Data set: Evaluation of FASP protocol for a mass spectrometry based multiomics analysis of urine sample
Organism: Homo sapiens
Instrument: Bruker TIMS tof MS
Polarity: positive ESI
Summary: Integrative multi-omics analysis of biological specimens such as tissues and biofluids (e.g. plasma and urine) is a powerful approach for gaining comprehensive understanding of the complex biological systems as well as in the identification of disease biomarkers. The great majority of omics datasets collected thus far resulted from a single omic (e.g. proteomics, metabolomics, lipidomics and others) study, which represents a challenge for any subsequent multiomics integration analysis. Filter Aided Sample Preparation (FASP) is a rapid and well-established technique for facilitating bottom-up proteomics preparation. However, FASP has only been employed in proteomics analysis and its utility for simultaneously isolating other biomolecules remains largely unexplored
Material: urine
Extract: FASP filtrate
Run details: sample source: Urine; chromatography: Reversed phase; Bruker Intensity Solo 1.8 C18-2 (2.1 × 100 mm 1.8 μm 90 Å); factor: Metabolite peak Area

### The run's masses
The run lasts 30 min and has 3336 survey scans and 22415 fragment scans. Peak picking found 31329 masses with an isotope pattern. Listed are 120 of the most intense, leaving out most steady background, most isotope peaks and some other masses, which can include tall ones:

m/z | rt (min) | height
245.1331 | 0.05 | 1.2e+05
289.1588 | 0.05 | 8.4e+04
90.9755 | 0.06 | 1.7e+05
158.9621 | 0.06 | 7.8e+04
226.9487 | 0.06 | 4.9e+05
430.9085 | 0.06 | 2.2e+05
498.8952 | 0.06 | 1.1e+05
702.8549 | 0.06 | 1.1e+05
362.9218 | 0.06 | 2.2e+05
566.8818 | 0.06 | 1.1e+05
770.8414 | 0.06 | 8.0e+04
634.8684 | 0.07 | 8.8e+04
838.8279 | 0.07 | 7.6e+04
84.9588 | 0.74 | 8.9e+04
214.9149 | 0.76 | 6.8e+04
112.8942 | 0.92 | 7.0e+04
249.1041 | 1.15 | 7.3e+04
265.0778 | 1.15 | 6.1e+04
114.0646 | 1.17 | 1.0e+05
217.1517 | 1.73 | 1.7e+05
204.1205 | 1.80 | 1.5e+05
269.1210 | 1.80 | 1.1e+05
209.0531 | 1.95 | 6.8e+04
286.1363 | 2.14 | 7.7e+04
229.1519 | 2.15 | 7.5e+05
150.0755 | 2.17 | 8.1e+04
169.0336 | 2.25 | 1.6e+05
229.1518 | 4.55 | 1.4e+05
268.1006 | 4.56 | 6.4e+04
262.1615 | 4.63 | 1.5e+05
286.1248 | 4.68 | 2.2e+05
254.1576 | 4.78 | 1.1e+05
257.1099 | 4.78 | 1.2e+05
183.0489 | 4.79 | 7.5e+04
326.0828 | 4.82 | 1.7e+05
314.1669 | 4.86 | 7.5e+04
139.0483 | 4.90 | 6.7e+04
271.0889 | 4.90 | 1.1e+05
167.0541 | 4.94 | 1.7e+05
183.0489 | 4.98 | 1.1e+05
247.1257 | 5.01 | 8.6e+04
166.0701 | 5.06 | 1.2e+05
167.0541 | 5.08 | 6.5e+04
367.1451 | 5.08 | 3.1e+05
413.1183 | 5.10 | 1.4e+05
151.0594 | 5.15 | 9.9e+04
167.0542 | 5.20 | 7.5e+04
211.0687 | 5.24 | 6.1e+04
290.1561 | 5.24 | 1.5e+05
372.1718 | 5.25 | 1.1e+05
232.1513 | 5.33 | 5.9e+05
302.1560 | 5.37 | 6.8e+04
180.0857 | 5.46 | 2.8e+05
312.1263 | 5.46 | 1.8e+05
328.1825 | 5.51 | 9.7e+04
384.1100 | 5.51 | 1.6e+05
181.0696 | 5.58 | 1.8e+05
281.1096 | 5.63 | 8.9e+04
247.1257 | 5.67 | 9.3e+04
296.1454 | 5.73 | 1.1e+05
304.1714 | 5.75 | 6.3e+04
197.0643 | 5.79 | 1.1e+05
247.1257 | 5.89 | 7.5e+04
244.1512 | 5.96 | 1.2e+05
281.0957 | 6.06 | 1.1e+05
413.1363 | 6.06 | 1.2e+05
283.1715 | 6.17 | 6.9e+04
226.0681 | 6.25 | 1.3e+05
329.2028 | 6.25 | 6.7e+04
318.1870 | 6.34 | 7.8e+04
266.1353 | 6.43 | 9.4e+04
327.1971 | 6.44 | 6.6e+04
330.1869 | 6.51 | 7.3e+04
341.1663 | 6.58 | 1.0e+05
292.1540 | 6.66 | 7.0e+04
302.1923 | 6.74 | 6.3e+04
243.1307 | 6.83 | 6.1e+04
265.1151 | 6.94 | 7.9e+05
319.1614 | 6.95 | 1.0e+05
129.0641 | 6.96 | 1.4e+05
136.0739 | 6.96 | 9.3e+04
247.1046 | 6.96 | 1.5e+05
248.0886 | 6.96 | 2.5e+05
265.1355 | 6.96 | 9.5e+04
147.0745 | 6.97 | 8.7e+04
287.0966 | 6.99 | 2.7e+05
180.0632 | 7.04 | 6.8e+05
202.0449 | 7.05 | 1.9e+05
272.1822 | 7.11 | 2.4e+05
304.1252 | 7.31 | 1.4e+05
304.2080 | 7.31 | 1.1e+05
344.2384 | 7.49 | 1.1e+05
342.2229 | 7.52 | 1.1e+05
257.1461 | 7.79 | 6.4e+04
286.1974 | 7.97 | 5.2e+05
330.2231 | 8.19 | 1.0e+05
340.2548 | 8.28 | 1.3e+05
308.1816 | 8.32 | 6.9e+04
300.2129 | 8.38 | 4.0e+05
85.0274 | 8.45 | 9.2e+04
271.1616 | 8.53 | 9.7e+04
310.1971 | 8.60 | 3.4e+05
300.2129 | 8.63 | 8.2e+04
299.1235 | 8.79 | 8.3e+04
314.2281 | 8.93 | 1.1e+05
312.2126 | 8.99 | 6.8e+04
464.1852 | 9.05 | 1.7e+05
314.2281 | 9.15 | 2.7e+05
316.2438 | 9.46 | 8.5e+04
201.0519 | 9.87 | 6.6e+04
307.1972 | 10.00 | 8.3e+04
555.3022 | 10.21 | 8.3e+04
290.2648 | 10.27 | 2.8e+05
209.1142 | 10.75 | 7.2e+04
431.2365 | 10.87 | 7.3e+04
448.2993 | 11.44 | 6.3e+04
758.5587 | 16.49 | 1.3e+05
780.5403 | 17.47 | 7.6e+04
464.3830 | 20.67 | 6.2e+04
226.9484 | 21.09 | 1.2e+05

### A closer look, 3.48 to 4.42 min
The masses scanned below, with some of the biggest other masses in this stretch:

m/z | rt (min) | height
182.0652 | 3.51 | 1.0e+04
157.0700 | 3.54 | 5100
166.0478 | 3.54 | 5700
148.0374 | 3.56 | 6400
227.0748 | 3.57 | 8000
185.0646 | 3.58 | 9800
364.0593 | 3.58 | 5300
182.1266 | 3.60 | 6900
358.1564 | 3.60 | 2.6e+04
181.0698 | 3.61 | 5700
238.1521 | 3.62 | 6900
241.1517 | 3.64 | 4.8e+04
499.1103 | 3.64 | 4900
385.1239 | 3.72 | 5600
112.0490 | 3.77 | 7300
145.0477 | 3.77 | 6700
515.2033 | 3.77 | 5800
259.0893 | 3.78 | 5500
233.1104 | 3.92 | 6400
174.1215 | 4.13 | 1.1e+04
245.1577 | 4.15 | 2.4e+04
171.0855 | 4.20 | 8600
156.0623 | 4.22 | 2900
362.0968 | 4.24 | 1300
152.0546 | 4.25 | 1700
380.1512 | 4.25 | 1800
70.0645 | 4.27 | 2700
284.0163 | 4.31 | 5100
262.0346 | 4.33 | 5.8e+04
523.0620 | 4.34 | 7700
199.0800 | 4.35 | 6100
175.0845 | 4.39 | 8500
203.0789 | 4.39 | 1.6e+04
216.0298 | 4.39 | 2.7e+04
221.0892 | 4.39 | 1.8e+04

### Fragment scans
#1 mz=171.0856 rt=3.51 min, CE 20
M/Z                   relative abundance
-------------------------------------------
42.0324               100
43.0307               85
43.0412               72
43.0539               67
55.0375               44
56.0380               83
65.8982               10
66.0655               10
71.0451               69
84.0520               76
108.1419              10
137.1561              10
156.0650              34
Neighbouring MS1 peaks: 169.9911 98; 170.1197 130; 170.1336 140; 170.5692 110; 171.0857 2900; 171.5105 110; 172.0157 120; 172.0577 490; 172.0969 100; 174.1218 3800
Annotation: Composition C6H11N4O2+; not identified further. A better scan would help confirm this.
Annotated peaks: 43.0539 C3H7+ | 42.0324 C2H4N+

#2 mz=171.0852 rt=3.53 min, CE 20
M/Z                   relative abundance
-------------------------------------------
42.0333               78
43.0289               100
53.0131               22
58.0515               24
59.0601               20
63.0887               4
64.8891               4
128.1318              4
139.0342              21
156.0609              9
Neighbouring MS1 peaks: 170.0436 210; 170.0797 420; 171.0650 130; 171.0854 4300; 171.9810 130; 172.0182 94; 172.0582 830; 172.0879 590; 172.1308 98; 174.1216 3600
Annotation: Ion formula probably C6H11N4O2+.
Annotated peaks: 59.0601 C2H7N2+ | 53.0131 C2HN2+ | 42.0333 C2H4N+

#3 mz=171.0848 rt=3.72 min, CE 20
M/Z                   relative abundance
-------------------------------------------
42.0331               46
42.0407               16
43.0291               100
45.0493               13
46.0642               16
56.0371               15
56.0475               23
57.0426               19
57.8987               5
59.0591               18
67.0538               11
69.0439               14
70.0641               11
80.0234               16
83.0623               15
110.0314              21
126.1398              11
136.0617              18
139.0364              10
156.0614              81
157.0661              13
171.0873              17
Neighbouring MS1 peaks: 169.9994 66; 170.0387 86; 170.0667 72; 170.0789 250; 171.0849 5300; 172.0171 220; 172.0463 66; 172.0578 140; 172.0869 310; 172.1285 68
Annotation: Composition C6H11N4O2+; not identified further. Class: Diazines.
Annotated peaks: 171.0873 C6H11N4O2+ (precursor) | 80.0234 C3H2N3+ | 70.0641 C4H8N+ | 69.0439 C3H5N2+ | 59.0591 C2H7N2+ | 57.0426 C2H5N2+ | 56.0475 C3H6N+ | 46.0642 C2H8N+ | 42.0331 C2H4N+

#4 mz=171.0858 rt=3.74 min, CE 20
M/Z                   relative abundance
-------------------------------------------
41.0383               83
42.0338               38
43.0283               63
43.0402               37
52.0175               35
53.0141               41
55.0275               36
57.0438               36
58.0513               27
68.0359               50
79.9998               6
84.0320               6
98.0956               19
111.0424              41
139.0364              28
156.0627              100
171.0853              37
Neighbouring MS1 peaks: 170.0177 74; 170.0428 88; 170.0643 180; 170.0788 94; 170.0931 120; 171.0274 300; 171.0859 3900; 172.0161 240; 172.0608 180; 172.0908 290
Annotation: Composition C6H11N4O2+; not identified further. Class: Diazines. A better scan would help confirm this.
Annotated peaks: 171.0853 C6H11N4O2+ (precursor) | 57.0438 C2H5N2+ | 55.0275 C2H3N2+ | 53.0141 C2HN2+ | 52.0175 C3H2N+ | 42.0338 C2H4N+ | 41.0383 C3H5+

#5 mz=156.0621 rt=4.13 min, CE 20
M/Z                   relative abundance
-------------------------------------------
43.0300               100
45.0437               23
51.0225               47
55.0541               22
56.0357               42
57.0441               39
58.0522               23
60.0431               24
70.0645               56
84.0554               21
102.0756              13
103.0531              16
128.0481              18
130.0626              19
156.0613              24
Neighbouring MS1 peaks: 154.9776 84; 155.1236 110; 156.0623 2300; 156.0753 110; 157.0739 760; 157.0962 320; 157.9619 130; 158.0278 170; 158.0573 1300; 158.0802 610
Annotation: This mass peaks at the same time as that of scan 4, whose fragments include this mass, so it may be a piece broken off in the ion source. Going by this scan only: By mass alone: 70.0645 C4H8N+, 60.0431 C2H6NO+, 55.0541 C4H7+. Often a marker: 70.0645 (proline immonium); isomers are possible.

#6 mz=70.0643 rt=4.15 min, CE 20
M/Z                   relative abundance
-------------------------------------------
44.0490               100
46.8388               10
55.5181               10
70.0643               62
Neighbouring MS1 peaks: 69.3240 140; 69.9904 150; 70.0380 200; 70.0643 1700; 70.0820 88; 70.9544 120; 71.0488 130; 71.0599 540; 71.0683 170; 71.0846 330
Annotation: Ion formula probably C4H8N+. A better scan would help confirm this.
Annotated peaks: 70.0643 C4H8N+ (precursor) | 44.0490 C2H6N+

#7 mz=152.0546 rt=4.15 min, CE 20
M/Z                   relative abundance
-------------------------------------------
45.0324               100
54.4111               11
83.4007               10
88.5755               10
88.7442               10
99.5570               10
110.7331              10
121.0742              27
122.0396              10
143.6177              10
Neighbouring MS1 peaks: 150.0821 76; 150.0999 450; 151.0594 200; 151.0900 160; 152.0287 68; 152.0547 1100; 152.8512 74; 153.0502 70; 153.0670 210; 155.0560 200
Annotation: Ion formula probably C5H6N5O+. A better scan would help confirm this.

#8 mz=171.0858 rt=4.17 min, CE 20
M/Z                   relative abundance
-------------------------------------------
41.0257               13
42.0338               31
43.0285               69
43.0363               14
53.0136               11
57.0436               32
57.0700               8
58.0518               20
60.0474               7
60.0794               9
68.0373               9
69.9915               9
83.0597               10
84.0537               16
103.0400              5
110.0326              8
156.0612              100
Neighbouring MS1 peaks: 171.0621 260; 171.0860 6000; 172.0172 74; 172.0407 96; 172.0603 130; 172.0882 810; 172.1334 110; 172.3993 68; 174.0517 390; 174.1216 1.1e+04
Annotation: Composition C6H11N4O2+; not identified further. Class: Diazines.
Annotated peaks: 110.0326 C4H4N3O+ | 84.0537 C3H6N3+ | 83.0597 C4H7N2+ | 69.9915 C2NO2+ | 60.0794 C3H10N+ | 57.0700 C4H9+ | 57.0436 C2H5N2+ | 53.0136 C2HN2+ | 42.0338 C2H4N+

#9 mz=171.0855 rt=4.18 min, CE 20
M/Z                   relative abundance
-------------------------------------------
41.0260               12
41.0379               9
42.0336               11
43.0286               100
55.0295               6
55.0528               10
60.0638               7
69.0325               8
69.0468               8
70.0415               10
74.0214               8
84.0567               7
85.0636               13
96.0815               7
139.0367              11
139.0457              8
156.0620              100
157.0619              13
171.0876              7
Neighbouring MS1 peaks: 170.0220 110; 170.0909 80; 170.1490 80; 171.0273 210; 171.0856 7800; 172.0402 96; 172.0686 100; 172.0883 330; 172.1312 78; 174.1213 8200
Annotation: Composition C6H11N4O2+; not identified further.
Annotated peaks: 171.0876 C6H11N4O2+ (precursor) | 69.0325 C4H5O+ | 55.0528 C4H7+ | 55.0295 C2H3N2+ | 42.0336 C2H4N+ | 41.0379 C3H5+

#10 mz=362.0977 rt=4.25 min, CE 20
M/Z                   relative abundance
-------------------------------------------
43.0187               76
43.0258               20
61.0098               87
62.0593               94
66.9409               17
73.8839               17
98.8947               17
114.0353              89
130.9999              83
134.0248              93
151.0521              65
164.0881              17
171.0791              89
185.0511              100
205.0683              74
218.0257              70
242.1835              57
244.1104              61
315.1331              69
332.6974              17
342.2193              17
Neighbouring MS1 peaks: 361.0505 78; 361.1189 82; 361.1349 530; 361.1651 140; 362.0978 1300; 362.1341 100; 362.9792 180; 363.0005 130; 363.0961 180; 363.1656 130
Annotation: By mass alone: 62.0593 C2H8NO+, 43.0187 C2H3O+.

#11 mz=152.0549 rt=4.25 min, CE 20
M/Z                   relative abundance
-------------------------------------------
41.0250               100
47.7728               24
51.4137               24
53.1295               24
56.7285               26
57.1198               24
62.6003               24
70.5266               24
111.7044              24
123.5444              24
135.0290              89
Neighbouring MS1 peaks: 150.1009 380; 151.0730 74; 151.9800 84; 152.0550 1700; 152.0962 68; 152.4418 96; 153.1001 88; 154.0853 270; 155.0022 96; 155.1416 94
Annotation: Ion formula probably C5H6N5O+. A better scan would help confirm this. Much of the strong signal is not assigned to this ion.

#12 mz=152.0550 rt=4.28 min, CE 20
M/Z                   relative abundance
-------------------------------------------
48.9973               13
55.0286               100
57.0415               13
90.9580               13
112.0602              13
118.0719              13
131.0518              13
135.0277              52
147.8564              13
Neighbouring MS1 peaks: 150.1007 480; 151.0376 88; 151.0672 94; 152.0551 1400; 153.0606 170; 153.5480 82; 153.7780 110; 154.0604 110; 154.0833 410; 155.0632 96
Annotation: Ion formula probably C5H6N5O+. A better scan would help confirm this.
Annotated peaks: 135.0277 C5H3N4O+ | 55.0286 C2H3N2+

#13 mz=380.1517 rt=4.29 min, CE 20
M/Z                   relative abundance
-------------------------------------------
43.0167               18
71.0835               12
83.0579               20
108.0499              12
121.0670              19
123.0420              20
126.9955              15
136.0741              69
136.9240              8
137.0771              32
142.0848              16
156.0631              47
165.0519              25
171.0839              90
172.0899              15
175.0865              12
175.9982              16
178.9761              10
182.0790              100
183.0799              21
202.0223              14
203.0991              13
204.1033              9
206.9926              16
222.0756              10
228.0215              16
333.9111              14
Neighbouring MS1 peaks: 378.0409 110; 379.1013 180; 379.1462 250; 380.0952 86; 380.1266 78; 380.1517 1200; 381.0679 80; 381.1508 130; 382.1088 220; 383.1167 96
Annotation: By mass alone: 71.0835 C5H11+, 43.0167 C2H3O+.

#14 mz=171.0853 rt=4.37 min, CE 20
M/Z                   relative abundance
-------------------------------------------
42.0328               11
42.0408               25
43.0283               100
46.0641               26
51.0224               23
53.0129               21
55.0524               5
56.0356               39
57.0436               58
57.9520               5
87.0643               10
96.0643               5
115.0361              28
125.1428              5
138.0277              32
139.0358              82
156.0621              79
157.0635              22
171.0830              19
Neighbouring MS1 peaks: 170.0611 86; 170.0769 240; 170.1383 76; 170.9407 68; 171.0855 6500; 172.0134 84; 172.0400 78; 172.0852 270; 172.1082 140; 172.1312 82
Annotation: Composition C6H11N4O2+; not identified further.
Annotated peaks: 57.0436 C2H5N2+ | 55.0524 C4H7+ | 53.0129 C2HN2+ | 51.0224 C4H3+ | 46.0641 C2H8N+ | 42.0328 C2H4N+

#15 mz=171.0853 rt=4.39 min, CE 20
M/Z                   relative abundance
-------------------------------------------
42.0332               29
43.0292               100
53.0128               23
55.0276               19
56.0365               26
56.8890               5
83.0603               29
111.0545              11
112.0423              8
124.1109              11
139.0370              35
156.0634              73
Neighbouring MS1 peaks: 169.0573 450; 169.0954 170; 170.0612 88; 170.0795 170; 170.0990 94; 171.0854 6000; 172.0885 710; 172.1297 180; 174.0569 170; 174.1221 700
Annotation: Composition C6H11N4O2+; not identified further.
Annotated peaks: 111.0545 C5H7N2O+ | 83.0603 C4H7N2+ | 55.0276 C2H3N2+ | 53.0128 C2HN2+ | 42.0332 C2H4N+

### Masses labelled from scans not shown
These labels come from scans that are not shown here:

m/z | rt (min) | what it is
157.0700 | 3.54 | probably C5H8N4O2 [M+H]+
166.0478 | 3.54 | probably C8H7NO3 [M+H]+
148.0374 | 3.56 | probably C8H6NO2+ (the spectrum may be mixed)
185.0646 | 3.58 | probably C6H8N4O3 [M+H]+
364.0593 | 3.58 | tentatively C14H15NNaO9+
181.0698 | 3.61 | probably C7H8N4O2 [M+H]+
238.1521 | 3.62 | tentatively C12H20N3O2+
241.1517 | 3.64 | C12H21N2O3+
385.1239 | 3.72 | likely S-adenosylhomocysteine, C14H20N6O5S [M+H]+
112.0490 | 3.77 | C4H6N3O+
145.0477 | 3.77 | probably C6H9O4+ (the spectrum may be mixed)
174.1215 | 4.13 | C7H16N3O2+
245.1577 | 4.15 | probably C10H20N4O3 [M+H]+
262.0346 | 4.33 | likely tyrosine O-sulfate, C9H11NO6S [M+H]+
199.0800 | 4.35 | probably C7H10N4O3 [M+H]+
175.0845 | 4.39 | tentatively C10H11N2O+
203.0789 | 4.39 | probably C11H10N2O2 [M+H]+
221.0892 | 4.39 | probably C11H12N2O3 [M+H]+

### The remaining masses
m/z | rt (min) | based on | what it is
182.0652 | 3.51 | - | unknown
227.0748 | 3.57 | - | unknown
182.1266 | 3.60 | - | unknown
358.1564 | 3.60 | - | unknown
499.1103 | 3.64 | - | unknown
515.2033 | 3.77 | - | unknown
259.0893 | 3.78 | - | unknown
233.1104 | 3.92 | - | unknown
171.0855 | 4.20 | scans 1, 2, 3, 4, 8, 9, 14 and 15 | probably C6H11N4O2+
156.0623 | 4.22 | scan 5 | unknown
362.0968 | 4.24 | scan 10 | unknown
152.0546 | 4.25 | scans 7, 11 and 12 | tentatively C5H6N5O+
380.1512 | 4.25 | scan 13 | unknown
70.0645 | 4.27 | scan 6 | tentatively C4H8N+
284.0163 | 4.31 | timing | probably [M+Na]+ of the molecule that gives 262.0346 (likely tyrosine O-sulfate)
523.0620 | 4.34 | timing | probably [2M+H]+ of the molecule that gives 262.0346 (likely tyrosine O-sulfate)
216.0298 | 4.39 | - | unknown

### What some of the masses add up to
- At 4.33 min, 3 masses probably come from one molecule, likely tyrosine O-sulfate (C9H11NO6S): 262.0346 [M+H]+, 284.0163 [M+Na]+ and 523.0620 [2M+H]+.